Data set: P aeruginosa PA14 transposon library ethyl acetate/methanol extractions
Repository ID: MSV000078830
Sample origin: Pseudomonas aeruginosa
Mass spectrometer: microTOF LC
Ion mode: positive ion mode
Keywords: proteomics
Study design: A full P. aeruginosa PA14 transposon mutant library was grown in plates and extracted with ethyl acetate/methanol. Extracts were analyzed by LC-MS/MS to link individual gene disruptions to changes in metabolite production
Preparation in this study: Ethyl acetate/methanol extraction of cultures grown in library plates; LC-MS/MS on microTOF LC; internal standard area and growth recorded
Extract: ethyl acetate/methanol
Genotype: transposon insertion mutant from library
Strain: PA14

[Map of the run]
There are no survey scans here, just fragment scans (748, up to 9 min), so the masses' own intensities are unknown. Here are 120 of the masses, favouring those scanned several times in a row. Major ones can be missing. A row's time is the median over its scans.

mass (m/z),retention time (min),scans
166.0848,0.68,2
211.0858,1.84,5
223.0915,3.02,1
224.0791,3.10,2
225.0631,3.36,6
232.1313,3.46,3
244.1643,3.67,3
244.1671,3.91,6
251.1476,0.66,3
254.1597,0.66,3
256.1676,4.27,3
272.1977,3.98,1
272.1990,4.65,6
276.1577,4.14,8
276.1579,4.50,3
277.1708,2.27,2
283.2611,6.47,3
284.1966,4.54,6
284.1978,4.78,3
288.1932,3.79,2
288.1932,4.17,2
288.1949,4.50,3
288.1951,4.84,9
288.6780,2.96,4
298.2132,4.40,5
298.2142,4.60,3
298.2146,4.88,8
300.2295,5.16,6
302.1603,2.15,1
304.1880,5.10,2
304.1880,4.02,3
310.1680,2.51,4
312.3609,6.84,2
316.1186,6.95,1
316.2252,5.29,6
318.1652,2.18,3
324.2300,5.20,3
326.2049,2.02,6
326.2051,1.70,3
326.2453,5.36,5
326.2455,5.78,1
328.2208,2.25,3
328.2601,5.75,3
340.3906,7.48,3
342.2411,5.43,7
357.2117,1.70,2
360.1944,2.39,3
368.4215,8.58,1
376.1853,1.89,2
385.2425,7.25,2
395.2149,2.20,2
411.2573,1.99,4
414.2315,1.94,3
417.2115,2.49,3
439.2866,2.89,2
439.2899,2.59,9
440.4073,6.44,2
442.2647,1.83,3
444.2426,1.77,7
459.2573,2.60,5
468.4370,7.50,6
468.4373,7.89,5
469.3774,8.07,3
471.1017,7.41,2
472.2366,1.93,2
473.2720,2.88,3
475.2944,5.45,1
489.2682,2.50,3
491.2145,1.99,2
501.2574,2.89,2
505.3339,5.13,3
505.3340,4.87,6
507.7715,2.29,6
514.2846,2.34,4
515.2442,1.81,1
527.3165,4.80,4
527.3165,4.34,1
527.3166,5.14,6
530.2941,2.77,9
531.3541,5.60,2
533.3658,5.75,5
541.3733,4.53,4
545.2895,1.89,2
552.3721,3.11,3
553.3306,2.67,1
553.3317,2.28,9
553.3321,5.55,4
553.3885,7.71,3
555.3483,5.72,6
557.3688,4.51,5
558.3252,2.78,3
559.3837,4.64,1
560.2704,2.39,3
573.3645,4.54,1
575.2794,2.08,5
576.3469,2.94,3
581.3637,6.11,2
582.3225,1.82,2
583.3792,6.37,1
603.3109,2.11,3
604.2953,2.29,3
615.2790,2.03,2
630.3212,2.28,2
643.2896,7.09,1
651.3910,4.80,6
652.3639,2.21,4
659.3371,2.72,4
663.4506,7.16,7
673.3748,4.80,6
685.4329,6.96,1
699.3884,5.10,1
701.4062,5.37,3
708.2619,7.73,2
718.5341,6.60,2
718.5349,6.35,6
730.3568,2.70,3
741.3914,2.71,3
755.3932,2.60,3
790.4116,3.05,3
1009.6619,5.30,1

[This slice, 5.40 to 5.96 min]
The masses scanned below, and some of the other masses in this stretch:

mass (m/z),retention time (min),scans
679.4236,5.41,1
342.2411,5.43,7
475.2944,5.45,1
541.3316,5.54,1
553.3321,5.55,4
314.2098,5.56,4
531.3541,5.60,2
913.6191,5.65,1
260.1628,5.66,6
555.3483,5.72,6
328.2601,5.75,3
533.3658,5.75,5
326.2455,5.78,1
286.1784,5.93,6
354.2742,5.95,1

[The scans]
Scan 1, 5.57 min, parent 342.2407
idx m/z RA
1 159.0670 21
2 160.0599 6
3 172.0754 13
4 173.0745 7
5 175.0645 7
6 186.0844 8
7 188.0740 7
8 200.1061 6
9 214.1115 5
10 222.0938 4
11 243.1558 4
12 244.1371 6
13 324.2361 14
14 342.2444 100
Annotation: Ion formula probably C22H32NO2+. A better scan would help confirm this.

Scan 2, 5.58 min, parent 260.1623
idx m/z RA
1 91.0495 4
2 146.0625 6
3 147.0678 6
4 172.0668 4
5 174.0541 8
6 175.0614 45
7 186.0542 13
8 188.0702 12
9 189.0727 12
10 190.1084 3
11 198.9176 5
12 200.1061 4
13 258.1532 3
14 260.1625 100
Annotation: C16H22NO2+; most likely C16H21NO2 as [M+H]+. No structure assigned.
Structure candidates for C16H21NO2 [M+H]+, most likely first: 2-heptyl-3-hydroxy-4(1H)-Quinolone, CCCCCCCc1nc2ccccc2c(O)c1O: 18%; something else: 82%
Peaks: 174.0541 C10H8NO2+ (C6H14 lost); 188.0702 C11H10NO2+ (C5H12 lost); 200.1061 C13H14NO+ (C3H8O lost); 260.1625 precursor

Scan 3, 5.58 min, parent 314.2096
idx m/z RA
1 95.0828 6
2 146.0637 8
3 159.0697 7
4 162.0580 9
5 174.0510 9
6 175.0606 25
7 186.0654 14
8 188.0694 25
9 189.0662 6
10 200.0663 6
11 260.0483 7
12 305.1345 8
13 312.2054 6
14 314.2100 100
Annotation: Ion formula probably C20H28NO2+.

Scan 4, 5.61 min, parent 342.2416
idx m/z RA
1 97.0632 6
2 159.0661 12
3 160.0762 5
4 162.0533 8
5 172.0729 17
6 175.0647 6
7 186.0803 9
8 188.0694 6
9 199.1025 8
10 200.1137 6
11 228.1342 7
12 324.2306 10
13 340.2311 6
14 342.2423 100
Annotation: Ion formula probably C22H32NO2+. A better scan would help confirm this.

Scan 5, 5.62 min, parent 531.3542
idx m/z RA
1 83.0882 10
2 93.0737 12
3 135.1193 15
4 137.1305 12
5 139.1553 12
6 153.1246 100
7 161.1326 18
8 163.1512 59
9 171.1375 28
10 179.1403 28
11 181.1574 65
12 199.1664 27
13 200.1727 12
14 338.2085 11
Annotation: Ion formula probably C28H51O9+. A better scan would help confirm this. Some main peaks are unassigned, so the spectrum may be mixed.

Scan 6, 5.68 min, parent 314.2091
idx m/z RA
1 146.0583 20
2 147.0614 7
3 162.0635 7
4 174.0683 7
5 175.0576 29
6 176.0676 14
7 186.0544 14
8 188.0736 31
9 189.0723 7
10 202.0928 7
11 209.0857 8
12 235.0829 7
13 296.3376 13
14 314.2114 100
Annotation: Ion formula probably C20H28NO2+.

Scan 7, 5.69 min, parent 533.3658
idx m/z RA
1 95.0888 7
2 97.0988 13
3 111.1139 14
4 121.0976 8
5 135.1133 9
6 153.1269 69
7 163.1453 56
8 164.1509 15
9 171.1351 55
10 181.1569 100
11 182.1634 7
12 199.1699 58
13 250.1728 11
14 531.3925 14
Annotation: [M+H]+ of C28H52O9; a weak lead is CCCCCCCCCC(CC(=O)OC(CCCCCCC)CC(=O)O)OC1OC(C)C(O)C(O)C1O or something close to it. Class: Fatty Acyls.
Structure candidates for C28H52O9 [M+H]+, most likely first: CCCCCCCCCC(CC(=O)OC(CCCCCCC)CC(=O)O)OC1OC(C)C(O)C(O)C1O: 26%; CCCCCCCCCC(CC(=O)O)OC(=O)CC(CCCCCCC)OC1OC(C)C(O)C(O)C1O: 18%; something else: 56%
Peaks: 153.1269 C10H17O+; 181.1569 C12H21O+; 199.1699 C12H23O2+

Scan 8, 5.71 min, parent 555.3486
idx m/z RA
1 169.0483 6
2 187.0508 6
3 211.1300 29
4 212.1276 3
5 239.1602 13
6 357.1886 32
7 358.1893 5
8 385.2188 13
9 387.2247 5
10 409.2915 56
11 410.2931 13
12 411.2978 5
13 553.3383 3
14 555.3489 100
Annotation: Comes out with scan 7, and the two masses fit one molecule, C28H52O9, as [M+H]+ there and [M+Na]+ here. Without that clue: [M+Na]+ of C28H52O9; a weak lead is CCCCCCCCCC(CC(=O)O)OC(=O)CC(CCCCCCC)OC1OC(C)C(O)C(O)C1O or something close to it. Class: Fatty Acyls.
Structure candidates for C28H52O9 [M+Na]+, most likely first: CCCCCCCCCC(CC(=O)O)OC(=O)CC(CCCCCCC)OC1OC(C)C(O)C(O)C1O: 40%; CCCCCCCCCC(CC(=O)OC(CCCCCCC)CC(=O)O)OC1OC(C)C(O)C(O)C1O: 15%; something else: 45%
Peaks: 211.1300 C10H20NaO3+; 239.1602 C12H24NaO3+; 409.2915 C22H42NaO5+ (C6H10O4 lost); 555.3489 precursor

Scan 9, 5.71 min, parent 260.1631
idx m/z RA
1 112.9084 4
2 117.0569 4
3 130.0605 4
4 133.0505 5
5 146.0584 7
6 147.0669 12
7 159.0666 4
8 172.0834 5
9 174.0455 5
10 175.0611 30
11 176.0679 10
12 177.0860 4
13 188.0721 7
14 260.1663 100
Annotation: [M+H]+ of C16H21NO2, probably 2-heptyl-3-hydroxy-4(1H)-Quinolone, CCCCCCCc1nc2ccccc2c(O)c1O. Class: Quinolines and derivatives.
Structure candidates for C16H21NO2 [M+H]+, most likely first: 2-heptyl-3-hydroxy-4(1H)-Quinolone, CCCCCCCc1nc2ccccc2c(O)c1O: 78%; something else: 22%
Peaks: 146.0584 C9H8NO+ (C7H14O lost); 188.0721 C11H10NO2+ (piece *CCc1nc2ccccc2c(O)c1O); 260.1663 precursor

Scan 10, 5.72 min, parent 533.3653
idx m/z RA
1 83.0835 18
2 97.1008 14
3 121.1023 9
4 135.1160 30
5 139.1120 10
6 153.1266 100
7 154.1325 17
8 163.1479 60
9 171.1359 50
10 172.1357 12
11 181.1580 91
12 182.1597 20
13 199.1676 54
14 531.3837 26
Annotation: [M+H]+ of C28H52O9; a weak lead is CCCCCCCCCC(CC(=O)OC(CCCCCCC)CC(=O)O)OC1OC(C)C(O)C(O)C1O or something close to it. Class: Fatty Acyls.
Structure candidates for C28H52O9 [M+H]+, most likely first: CCCCCCCCCC(CC(=O)OC(CCCCCCC)CC(=O)O)OC1OC(C)C(O)C(O)C1O: 26%; CCCCCCCCCC(CC(=O)O)OC(=O)CC(CCCCCCC)OC1OC(C)C(O)C(O)C1O: 18%; something else: 56%
Peaks: 97.1008 C7H13+; 121.1023 C9H13+; 135.1160 C10H15+; 139.1120 C9H15O+; 153.1266 C10H17O+; 163.1479 C12H19+; 171.1359 C10H19O2+; 181.1580 C12H21O+; 199.1676 C12H23O2+

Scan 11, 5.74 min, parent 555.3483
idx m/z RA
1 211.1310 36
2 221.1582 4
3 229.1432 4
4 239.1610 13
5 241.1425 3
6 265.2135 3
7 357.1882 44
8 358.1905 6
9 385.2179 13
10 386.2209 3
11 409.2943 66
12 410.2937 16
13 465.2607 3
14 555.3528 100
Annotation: Appears at about the same time as scan 7, and together they fit one molecule, C28H52O9, as [M+H]+ there and [M+Na]+ here. From this scan alone: [M+Na]+ of C28H52O9; a weak lead is CCCCCCCCCC(CC(=O)O)OC(=O)CC(CCCCCCC)OC1OC(C)C(O)C(O)C1O or something close to it. Class: Fatty Acyls.
Structure candidates for C28H52O9 [M+Na]+, most likely first: CCCCCCCCCC(CC(=O)O)OC(=O)CC(CCCCCCC)OC1OC(C)C(O)C(O)C1O: 40%; CCCCCCCCCC(CC(=O)OC(CCCCCCC)CC(=O)O)OC1OC(C)C(O)C(O)C1O: 15%; something else: 45%
Peaks: 239.1610 C12H24NaO3+; 555.3528 precursor

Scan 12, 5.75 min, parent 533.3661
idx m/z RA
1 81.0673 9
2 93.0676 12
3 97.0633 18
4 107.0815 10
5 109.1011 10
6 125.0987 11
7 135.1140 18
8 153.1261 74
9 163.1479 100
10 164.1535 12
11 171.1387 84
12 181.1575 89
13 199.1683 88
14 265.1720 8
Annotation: [M+H]+ of C28H52O9; a weak lead is CCCCCCCCCC(CC(=O)OC(CCCCCCC)CC(=O)O)OC1OC(C)C(O)C(O)C1O or something close to it. Class: Fatty Acyls.
Structure candidates for C28H52O9 [M+H]+, most likely first: CCCCCCCCCC(CC(=O)OC(CCCCCCC)CC(=O)O)OC1OC(C)C(O)C(O)C1O: 26%; CCCCCCCCCC(CC(=O)O)OC(=O)CC(CCCCCCC)OC1OC(C)C(O)C(O)C1O: 18%; something else: 56%
Peaks: 97.0633 C6H9O+; 109.1011 C8H13+; 153.1261 C10H17O+; 163.1479 C12H19+; 171.1387 C10H19O2+; 181.1575 C12H21O+; 199.1683 C12H23O2+

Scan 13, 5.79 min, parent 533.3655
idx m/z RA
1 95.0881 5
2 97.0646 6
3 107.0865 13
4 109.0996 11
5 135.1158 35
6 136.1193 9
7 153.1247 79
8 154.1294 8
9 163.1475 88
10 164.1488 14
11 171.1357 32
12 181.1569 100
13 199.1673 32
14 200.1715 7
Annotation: [M+H]+ of C28H52O9; a weak lead is CCCCCCCCCC(CC(=O)OC(CCCCCCC)CC(=O)O)OC1OC(C)C(O)C(O)C1O or something close to it. Class: Fatty Acyls. A better scan would help confirm this.
Structure candidates for C28H52O9 [M+H]+, most likely first: CCCCCCCCCC(CC(=O)OC(CCCCCCC)CC(=O)O)OC1OC(C)C(O)C(O)C1O: 24%; CCCCCCCCCC(CC(=O)O)OC(=O)CC(CCCCCCC)OC1OC(C)C(O)C(O)C1O: 17%; something else: 59%
Peaks: 97.0646 C6H9O+; 107.0865 C8H11+; 109.0996 C8H13+; 135.1158 C10H15+; 163.1475 C12H19+; 181.1569 C12H21O+; 199.1673 C12H23O2+

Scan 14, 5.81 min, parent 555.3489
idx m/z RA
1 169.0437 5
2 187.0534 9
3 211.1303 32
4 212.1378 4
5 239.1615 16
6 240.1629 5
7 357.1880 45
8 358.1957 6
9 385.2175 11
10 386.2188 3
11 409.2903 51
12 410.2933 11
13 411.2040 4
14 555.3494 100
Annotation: Elutes with scan 7, and the two masses fit one molecule, C28H52O9, as [M+H]+ there and [M+Na]+ here. From this scan alone: [M+Na]+ of C28H52O9; a weak lead is CCCCCCCCCC(CC(=O)O)OC(=O)CC(CCCCCCC)OC1OC(C)C(O)C(O)C1O or something close to it. Class: Fatty Acyls.
Structure candidates for C28H52O9 [M+Na]+, most likely first: CCCCCCCCCC(CC(=O)O)OC(=O)CC(CCCCCCC)OC1OC(C)C(O)C(O)C1O: 40%; CCCCCCCCCC(CC(=O)OC(CCCCCCC)CC(=O)O)OC1OC(C)C(O)C(O)C1O: 15%; something else: 45%
Peaks: 409.2903 C22H42NaO5+ (C6H10O4 lost); 555.3494 precursor

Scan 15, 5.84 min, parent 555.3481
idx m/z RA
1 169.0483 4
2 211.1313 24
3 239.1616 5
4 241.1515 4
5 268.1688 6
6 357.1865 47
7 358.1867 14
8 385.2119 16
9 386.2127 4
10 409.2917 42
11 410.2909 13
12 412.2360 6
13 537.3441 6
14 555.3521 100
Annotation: Appears at about the same time as scan 7, and the two masses fit one molecule, C28H52O9, as [M+H]+ there and [M+Na]+ here. Going by this scan only: [M+Na]+ of C28H52O9; a weak lead is CCCCCCCCCC(CC(=O)O)OC(=O)CC(CCCCCCC)OC1OC(C)C(O)C(O)C1O or something close to it. Class: Fatty Acyls.
Structure candidates for C28H52O9 [M+Na]+, most likely first: CCCCCCCCCC(CC(=O)O)OC(=O)CC(CCCCCCC)OC1OC(C)C(O)C(O)C1O: 33%; CCCCCCCCCC(CC(=O)OC(CCCCCCC)CC(=O)O)OC1OC(C)C(O)C(O)C1O: 13%; something else: 54%
Peaks: 409.2917 C22H42NaO5+ (C6H10O4 lost); 537.3441 C28H50NaO8+ (H2O lost); 555.3521 precursor

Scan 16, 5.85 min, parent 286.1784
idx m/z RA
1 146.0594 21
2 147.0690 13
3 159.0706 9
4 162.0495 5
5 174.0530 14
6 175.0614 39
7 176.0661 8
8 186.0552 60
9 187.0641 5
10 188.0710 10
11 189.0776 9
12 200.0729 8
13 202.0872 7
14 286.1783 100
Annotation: Reads as calcium adduct ion (CaC15H29NNa+).

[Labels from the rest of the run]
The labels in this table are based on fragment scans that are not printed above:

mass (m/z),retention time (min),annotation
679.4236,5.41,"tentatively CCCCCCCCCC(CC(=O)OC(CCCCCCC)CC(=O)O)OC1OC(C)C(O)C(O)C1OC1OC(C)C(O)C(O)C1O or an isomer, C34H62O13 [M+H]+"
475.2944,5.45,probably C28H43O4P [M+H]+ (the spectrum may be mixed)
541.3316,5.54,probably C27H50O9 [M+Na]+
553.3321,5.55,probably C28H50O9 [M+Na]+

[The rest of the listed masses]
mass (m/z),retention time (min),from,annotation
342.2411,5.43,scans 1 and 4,tentatively C22H32NO2+
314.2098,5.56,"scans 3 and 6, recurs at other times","tentatively C20H28NO2+ (perhaps background, or a peak's tail)"
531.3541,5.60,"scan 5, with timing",probably [M+H]+ of the molecule that gives 553.3321 (C28H50O9)
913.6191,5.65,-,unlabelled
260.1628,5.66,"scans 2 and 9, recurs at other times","likely 2-heptyl-3-hydroxy-4(1H)-Quinolone, C16H21NO2 [M+H]+ (perhaps background, or a peak's tail)"
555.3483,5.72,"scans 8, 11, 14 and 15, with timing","tentatively CCCCCCCCCC(CC(=O)O)OC(=O)CC(CCCCCCC)OC1OC(C)C(O)C(O)C1O or an isomer, C28H52O9 [M+Na]+, though it may just be [M+Na]+ of the molecule that gives 533.3658 (C28H52O9)"
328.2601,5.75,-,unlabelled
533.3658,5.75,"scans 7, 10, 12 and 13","tentatively CCCCCCCCCC(CC(=O)OC(CCCCCCC)CC(=O)O)OC1OC(C)C(O)C(O)C1O or an isomer, C28H52O9 [M+H]+"
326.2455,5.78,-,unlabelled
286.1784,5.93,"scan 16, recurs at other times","probably a calcium adduct ion (perhaps background, or a peak's tail)"
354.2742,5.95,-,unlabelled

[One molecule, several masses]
- At 5.55 min, 2 masses probably come from one molecule, C28H50O9: 553.3321 [M+Na]+ and 531.3541 [M+H]+.